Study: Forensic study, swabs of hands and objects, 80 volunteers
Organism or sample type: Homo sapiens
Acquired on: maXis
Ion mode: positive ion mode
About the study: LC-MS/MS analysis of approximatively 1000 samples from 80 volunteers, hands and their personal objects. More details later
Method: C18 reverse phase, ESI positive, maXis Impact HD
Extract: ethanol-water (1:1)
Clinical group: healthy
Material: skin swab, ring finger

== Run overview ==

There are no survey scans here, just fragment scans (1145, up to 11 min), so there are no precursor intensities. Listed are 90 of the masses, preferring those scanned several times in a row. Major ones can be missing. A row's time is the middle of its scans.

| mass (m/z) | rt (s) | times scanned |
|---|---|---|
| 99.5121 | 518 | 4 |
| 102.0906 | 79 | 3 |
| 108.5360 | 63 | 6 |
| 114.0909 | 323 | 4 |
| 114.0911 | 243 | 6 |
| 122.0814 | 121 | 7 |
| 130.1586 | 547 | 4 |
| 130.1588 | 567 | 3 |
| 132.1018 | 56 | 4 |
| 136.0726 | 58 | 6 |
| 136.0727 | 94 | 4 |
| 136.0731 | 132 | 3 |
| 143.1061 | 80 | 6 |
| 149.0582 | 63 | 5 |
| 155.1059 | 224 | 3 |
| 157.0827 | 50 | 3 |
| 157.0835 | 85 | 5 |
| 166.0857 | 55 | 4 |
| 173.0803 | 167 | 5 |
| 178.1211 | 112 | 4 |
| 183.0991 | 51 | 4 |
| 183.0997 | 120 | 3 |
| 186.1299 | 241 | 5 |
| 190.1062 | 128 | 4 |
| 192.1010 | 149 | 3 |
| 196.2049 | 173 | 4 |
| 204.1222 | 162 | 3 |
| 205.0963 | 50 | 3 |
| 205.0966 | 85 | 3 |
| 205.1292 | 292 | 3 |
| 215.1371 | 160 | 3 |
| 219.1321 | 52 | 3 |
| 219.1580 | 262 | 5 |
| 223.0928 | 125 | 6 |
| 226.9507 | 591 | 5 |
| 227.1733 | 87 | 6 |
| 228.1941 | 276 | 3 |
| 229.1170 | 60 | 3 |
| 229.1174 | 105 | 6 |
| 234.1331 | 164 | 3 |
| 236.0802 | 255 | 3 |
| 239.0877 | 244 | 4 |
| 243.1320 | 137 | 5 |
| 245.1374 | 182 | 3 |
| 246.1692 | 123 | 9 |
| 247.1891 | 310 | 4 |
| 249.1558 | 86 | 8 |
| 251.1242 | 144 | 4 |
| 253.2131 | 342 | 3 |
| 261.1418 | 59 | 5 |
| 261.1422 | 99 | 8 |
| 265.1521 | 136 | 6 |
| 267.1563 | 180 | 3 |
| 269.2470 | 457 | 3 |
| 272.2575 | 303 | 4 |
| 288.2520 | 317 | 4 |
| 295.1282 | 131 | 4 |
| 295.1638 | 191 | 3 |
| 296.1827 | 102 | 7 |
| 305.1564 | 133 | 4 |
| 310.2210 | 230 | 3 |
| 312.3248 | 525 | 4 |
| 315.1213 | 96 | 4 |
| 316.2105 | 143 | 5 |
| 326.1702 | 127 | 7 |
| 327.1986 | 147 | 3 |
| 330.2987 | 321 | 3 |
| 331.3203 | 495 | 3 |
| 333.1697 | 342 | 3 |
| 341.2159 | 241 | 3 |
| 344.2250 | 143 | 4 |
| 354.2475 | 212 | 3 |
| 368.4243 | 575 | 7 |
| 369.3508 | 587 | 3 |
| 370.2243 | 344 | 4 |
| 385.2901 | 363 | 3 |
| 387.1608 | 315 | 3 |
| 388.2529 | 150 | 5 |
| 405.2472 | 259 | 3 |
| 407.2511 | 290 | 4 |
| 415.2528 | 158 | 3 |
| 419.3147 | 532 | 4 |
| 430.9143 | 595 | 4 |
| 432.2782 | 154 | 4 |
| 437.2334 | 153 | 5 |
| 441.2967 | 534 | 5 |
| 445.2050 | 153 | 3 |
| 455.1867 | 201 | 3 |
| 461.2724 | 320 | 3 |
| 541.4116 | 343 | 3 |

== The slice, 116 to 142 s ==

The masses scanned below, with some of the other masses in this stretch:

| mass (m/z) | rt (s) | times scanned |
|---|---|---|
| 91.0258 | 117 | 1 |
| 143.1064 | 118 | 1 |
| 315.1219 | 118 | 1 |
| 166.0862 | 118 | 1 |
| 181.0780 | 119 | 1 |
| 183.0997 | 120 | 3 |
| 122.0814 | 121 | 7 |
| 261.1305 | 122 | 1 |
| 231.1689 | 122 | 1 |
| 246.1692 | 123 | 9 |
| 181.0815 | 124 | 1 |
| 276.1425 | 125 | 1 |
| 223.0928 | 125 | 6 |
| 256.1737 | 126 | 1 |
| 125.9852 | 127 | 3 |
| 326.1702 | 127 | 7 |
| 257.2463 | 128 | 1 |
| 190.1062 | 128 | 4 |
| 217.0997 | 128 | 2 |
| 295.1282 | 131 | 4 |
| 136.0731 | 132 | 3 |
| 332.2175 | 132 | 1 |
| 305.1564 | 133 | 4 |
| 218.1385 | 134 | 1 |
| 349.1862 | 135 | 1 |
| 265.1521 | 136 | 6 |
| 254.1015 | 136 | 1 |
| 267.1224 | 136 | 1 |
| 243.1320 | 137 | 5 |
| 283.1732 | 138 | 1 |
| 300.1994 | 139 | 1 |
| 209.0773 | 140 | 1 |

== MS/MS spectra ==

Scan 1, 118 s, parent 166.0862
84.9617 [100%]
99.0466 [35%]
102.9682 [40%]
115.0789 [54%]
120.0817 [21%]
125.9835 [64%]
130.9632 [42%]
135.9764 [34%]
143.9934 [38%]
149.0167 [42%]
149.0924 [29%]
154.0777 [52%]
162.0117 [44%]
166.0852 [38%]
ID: Best ion formula, uncertain: C9H12NO2+. The call may need more than this one scan. Some main peaks are unassigned, so the spectrum may be mixed.

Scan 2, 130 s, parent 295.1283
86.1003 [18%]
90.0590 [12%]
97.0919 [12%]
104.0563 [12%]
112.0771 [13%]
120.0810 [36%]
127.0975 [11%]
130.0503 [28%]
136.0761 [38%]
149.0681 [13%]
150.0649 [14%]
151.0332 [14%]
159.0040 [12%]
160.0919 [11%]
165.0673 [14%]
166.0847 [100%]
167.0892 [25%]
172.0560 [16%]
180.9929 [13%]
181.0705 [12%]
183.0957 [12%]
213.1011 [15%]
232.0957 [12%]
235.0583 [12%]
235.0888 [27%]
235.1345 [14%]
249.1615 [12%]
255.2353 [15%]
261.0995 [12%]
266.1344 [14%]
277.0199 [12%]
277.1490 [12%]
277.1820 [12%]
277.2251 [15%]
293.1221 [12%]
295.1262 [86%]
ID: Ion C14H19N2O5+, likely [M+H]+ of C14H18N2O5; structure open.

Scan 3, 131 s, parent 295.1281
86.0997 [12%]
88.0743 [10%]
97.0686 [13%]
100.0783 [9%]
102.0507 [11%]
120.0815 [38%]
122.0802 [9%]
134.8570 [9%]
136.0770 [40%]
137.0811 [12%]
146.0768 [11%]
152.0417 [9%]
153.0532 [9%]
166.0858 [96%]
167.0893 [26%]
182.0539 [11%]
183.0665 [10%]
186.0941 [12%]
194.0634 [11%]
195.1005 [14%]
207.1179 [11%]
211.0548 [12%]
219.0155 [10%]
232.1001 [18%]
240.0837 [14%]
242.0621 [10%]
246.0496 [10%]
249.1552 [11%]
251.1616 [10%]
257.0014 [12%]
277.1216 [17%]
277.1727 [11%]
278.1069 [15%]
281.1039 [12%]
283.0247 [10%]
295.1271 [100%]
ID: Tentatively Glutamylphenylalanine, NC(CCC(=O)NC(Cc1ccccc1)C(=O)O)C(=O)O (C14H18N2O5, [M+H]+).

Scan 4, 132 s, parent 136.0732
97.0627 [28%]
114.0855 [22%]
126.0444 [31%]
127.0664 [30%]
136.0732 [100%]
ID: Best ion formula, uncertain: C6H11NNaO+. This ion alone may not settle the call.

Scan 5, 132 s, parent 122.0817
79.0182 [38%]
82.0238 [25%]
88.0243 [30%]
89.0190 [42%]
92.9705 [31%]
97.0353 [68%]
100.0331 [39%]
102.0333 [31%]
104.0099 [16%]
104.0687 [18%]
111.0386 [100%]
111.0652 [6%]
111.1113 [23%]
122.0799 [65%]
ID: Best ion formula, uncertain: C4H12NO3+. A better scan would help confirm this. Some main peaks are unassigned, so the spectrum may be mixed.

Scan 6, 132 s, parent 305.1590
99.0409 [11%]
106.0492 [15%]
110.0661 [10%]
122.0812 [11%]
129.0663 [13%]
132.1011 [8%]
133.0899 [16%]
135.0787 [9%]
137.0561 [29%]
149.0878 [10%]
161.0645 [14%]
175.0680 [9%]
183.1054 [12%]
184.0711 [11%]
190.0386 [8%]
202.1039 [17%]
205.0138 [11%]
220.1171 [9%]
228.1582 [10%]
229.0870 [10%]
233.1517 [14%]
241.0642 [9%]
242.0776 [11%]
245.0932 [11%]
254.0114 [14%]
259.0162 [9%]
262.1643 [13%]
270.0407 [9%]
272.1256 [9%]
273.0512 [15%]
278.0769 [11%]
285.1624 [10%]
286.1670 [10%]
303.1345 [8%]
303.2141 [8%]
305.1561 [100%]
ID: Low-mass fragments fit 122.0812 C4H12NO3+, 106.0492 C3H8NO3+. No confident formula. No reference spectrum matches.

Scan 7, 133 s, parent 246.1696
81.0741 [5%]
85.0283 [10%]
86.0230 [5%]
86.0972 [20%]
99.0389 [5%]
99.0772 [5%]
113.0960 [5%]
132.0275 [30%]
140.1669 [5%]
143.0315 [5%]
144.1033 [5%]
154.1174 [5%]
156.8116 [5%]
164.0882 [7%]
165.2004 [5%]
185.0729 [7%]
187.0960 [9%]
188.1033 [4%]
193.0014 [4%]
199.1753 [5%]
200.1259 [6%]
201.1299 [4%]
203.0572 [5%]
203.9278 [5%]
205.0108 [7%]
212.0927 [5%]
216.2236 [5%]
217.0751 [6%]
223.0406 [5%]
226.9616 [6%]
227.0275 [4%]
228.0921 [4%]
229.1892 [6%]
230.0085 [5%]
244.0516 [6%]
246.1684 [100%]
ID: Best ion formula, uncertain: C12H24NO4+.

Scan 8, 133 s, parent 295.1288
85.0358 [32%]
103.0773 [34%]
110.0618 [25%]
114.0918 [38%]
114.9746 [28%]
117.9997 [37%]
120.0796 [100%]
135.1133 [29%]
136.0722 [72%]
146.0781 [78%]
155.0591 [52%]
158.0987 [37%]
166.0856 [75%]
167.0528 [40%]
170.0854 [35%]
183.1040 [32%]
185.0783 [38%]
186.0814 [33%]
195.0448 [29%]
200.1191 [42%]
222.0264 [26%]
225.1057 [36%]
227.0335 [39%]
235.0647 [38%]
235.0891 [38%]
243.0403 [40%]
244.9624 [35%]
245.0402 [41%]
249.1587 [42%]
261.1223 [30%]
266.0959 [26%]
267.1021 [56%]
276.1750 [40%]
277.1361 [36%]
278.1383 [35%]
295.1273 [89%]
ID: Composition C14H19N2O5+; not identified further. A better scan would help confirm this.

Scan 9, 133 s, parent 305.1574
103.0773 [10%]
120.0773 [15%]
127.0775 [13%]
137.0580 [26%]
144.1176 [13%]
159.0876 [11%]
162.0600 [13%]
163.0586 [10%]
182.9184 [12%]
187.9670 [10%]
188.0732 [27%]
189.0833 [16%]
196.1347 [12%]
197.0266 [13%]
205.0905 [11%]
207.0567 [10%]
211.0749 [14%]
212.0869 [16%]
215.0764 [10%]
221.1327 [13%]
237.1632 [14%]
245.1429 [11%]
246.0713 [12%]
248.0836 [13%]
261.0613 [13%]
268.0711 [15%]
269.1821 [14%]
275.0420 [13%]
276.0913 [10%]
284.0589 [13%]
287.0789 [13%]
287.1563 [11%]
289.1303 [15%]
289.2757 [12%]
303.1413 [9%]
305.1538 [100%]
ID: Best ion formula, uncertain: C12H26NaO7+. This ion alone may not settle the call. Some main peaks are unassigned, so the spectrum may be mixed.

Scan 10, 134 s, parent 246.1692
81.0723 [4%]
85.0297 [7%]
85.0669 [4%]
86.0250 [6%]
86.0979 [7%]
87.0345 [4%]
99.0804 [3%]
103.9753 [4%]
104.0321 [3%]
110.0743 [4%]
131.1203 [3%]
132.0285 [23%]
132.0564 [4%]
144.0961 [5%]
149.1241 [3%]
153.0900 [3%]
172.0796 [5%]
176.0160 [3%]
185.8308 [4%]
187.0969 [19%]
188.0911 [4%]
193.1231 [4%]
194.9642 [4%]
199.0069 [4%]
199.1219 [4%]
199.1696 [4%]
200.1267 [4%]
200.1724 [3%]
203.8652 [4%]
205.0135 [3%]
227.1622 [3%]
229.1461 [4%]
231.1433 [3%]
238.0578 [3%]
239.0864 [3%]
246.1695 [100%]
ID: Best ion formula, uncertain: C12H24NO4+.

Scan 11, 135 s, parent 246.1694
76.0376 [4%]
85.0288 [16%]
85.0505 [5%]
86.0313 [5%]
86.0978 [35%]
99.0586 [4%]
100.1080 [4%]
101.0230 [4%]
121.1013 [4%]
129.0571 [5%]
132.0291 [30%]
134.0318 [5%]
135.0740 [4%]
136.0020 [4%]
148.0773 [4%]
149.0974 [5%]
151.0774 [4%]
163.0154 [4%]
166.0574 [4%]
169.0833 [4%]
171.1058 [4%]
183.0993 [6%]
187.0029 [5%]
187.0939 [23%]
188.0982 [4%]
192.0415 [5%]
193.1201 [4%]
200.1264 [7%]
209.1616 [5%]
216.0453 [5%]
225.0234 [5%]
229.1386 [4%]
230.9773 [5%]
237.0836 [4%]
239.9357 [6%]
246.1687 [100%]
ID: Best ion formula, uncertain: C12H24NO4+. A better scan would help confirm this.

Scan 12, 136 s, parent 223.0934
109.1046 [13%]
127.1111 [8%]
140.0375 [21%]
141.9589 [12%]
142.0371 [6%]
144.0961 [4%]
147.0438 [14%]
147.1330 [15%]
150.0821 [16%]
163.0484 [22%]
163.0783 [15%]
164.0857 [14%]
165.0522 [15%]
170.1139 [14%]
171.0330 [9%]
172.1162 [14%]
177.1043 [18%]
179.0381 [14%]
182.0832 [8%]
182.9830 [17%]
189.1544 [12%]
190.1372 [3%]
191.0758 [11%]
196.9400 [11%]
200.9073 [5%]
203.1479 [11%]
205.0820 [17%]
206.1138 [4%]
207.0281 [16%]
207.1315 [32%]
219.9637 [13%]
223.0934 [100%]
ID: Best ion formula, uncertain: C10H16NaO4+. This ion alone may not settle the call. Some main peaks are unassigned, so the spectrum may be mixed.

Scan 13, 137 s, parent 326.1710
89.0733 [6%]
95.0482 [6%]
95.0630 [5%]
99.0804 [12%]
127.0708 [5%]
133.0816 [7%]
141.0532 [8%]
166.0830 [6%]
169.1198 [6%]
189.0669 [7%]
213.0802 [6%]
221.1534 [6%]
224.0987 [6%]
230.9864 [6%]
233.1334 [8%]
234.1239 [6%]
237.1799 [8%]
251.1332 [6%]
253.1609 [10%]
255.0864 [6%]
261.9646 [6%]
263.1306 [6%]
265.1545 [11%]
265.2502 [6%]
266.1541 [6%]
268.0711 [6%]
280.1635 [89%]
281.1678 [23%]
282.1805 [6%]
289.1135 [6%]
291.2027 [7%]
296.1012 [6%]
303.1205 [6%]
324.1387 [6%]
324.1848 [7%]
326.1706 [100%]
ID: Formula candidates: C15H24N3O5+ 0.26. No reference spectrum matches.

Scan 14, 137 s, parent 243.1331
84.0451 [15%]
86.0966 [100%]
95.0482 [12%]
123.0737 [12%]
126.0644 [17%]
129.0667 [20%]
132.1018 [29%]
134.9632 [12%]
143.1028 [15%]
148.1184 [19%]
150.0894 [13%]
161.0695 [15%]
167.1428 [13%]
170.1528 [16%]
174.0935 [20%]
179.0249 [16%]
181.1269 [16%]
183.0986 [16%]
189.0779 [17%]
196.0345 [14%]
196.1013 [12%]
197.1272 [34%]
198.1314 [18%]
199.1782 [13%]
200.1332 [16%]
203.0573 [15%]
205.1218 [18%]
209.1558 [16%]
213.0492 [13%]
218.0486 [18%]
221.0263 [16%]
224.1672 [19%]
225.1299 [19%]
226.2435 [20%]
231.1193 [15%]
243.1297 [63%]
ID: Neutral losses: CH2O2 to 197.1272. Low-mass fragments fit 86.0966 C5H12N+, 84.0451 C4H6NO+. Commonly read as 86.0966 (leucine or isoleucine immonium), though other structures fit. No confident formula. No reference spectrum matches.

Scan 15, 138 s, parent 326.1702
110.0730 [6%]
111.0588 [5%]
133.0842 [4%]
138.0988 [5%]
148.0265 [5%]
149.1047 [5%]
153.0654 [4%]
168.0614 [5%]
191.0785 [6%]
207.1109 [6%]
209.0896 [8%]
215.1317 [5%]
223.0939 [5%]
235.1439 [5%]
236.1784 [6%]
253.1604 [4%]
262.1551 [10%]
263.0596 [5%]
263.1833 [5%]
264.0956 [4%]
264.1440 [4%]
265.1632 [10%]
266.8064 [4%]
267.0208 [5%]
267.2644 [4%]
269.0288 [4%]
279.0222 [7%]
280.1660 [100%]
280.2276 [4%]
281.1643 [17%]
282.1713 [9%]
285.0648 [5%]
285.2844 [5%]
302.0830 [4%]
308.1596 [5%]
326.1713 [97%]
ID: Neutral losses: CH2O2 to 280.1660, CH2O2 + H2O to 262.1551. Formula candidates: C15H24N3O5+ 0.74. Top candidate: [M+H]+ of C15H23N3O5. Under C15H24N3O5+: fragment formulas: 308.1596 C15H22N3O4+, 280.1660 C14H22N3O3+, 264.0956 C12H14N3O4+, 262.1551 C14H20N3O2+, 235.1439 C13H19N2O2+, 207.1109 C11H15N2O2+, 168.0614 C3H10N3O5+, 153.0654 C7H9N2O2+. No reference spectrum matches.

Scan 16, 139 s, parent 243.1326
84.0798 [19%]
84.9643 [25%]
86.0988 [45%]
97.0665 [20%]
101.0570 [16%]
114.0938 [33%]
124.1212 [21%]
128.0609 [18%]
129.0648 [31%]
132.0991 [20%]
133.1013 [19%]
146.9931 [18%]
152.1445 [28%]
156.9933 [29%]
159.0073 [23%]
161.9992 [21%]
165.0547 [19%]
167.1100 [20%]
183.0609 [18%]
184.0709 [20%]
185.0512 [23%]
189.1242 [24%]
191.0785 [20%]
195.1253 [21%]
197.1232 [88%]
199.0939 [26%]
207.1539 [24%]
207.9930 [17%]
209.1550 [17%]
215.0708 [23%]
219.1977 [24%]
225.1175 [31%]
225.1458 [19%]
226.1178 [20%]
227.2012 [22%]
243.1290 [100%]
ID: Low-mass fragments fit 84.0798 C5H10N+. Commonly read as 84.0798 (lysine or pipecolate immonium), though other structures fit. No confident formula. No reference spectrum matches.

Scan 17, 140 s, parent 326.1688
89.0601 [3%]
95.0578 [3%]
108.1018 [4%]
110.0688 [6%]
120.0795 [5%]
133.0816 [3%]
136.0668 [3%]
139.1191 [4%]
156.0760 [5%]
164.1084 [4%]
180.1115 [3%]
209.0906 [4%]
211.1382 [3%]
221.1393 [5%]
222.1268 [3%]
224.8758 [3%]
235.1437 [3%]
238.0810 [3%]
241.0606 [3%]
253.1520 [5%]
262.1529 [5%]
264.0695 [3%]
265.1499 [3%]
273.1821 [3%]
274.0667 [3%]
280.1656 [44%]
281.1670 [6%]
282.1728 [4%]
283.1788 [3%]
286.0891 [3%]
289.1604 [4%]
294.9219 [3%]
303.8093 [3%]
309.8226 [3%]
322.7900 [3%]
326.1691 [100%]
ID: Neutral losses: CH2O2 + H2O to 262.1529. Low-mass fragments fit 89.0601 C4H9O2+. Formula candidates: C15H24N3O5+ 0.31. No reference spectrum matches.

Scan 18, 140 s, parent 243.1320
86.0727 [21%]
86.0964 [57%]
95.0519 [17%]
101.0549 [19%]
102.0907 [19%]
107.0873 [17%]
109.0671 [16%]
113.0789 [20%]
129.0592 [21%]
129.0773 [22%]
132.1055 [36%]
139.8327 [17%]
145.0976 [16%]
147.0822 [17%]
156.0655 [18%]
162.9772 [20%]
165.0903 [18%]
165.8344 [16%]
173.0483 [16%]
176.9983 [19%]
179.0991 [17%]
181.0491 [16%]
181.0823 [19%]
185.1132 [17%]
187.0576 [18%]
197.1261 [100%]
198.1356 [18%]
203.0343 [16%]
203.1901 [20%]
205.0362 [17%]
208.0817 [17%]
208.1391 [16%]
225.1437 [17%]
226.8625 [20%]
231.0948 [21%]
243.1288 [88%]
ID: Neutral losses: CH2O2 to 197.1261. Low-mass fragments fit 156.0655 C7H10NO3+, 86.0964 C5H12N+. Commonly read as 86.0964 (leucine or isoleucine immonium), though other structures fit. No confident formula. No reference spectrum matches.

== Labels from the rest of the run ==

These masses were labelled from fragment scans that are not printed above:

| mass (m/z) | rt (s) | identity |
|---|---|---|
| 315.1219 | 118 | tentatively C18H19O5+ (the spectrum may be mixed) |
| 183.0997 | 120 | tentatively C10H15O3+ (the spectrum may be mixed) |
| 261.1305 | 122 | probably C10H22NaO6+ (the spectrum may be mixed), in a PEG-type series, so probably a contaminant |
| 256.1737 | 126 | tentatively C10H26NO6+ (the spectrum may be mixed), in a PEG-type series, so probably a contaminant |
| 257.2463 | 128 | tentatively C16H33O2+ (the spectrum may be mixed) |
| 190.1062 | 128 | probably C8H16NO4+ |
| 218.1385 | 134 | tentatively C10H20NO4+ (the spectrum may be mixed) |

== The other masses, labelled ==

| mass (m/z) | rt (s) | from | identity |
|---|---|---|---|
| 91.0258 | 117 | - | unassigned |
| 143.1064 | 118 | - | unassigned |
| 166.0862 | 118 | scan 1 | tentatively C9H12NO2+ (the spectrum may be mixed) |
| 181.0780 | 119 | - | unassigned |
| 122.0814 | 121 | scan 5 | tentatively C4H12NO3+ (the spectrum may be mixed) |
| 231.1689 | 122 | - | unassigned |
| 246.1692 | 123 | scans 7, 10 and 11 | tentatively C12H24NO4+ |
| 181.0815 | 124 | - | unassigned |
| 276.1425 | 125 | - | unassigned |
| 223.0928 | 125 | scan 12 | tentatively C10H16NaO4+ (the spectrum may be mixed) |
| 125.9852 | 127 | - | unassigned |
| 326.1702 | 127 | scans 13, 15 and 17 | unassigned |
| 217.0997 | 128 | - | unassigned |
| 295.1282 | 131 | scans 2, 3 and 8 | tentatively Glutamylphenylalanine, C14H18N2O5 [M+H]+ |
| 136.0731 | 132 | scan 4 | tentatively C6H11NNaO+ |
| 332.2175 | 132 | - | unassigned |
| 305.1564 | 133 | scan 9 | tentatively C12H26NaO7+ (the spectrum may be mixed), in a PEG-type series, so probably a contaminant |
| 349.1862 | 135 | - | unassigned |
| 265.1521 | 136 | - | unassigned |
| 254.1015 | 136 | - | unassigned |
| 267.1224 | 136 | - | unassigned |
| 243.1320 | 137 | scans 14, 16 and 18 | unassigned |
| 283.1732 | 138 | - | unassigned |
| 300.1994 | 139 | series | likely a PEG-type polymer or detergent, in a series with steps of C2H4O |
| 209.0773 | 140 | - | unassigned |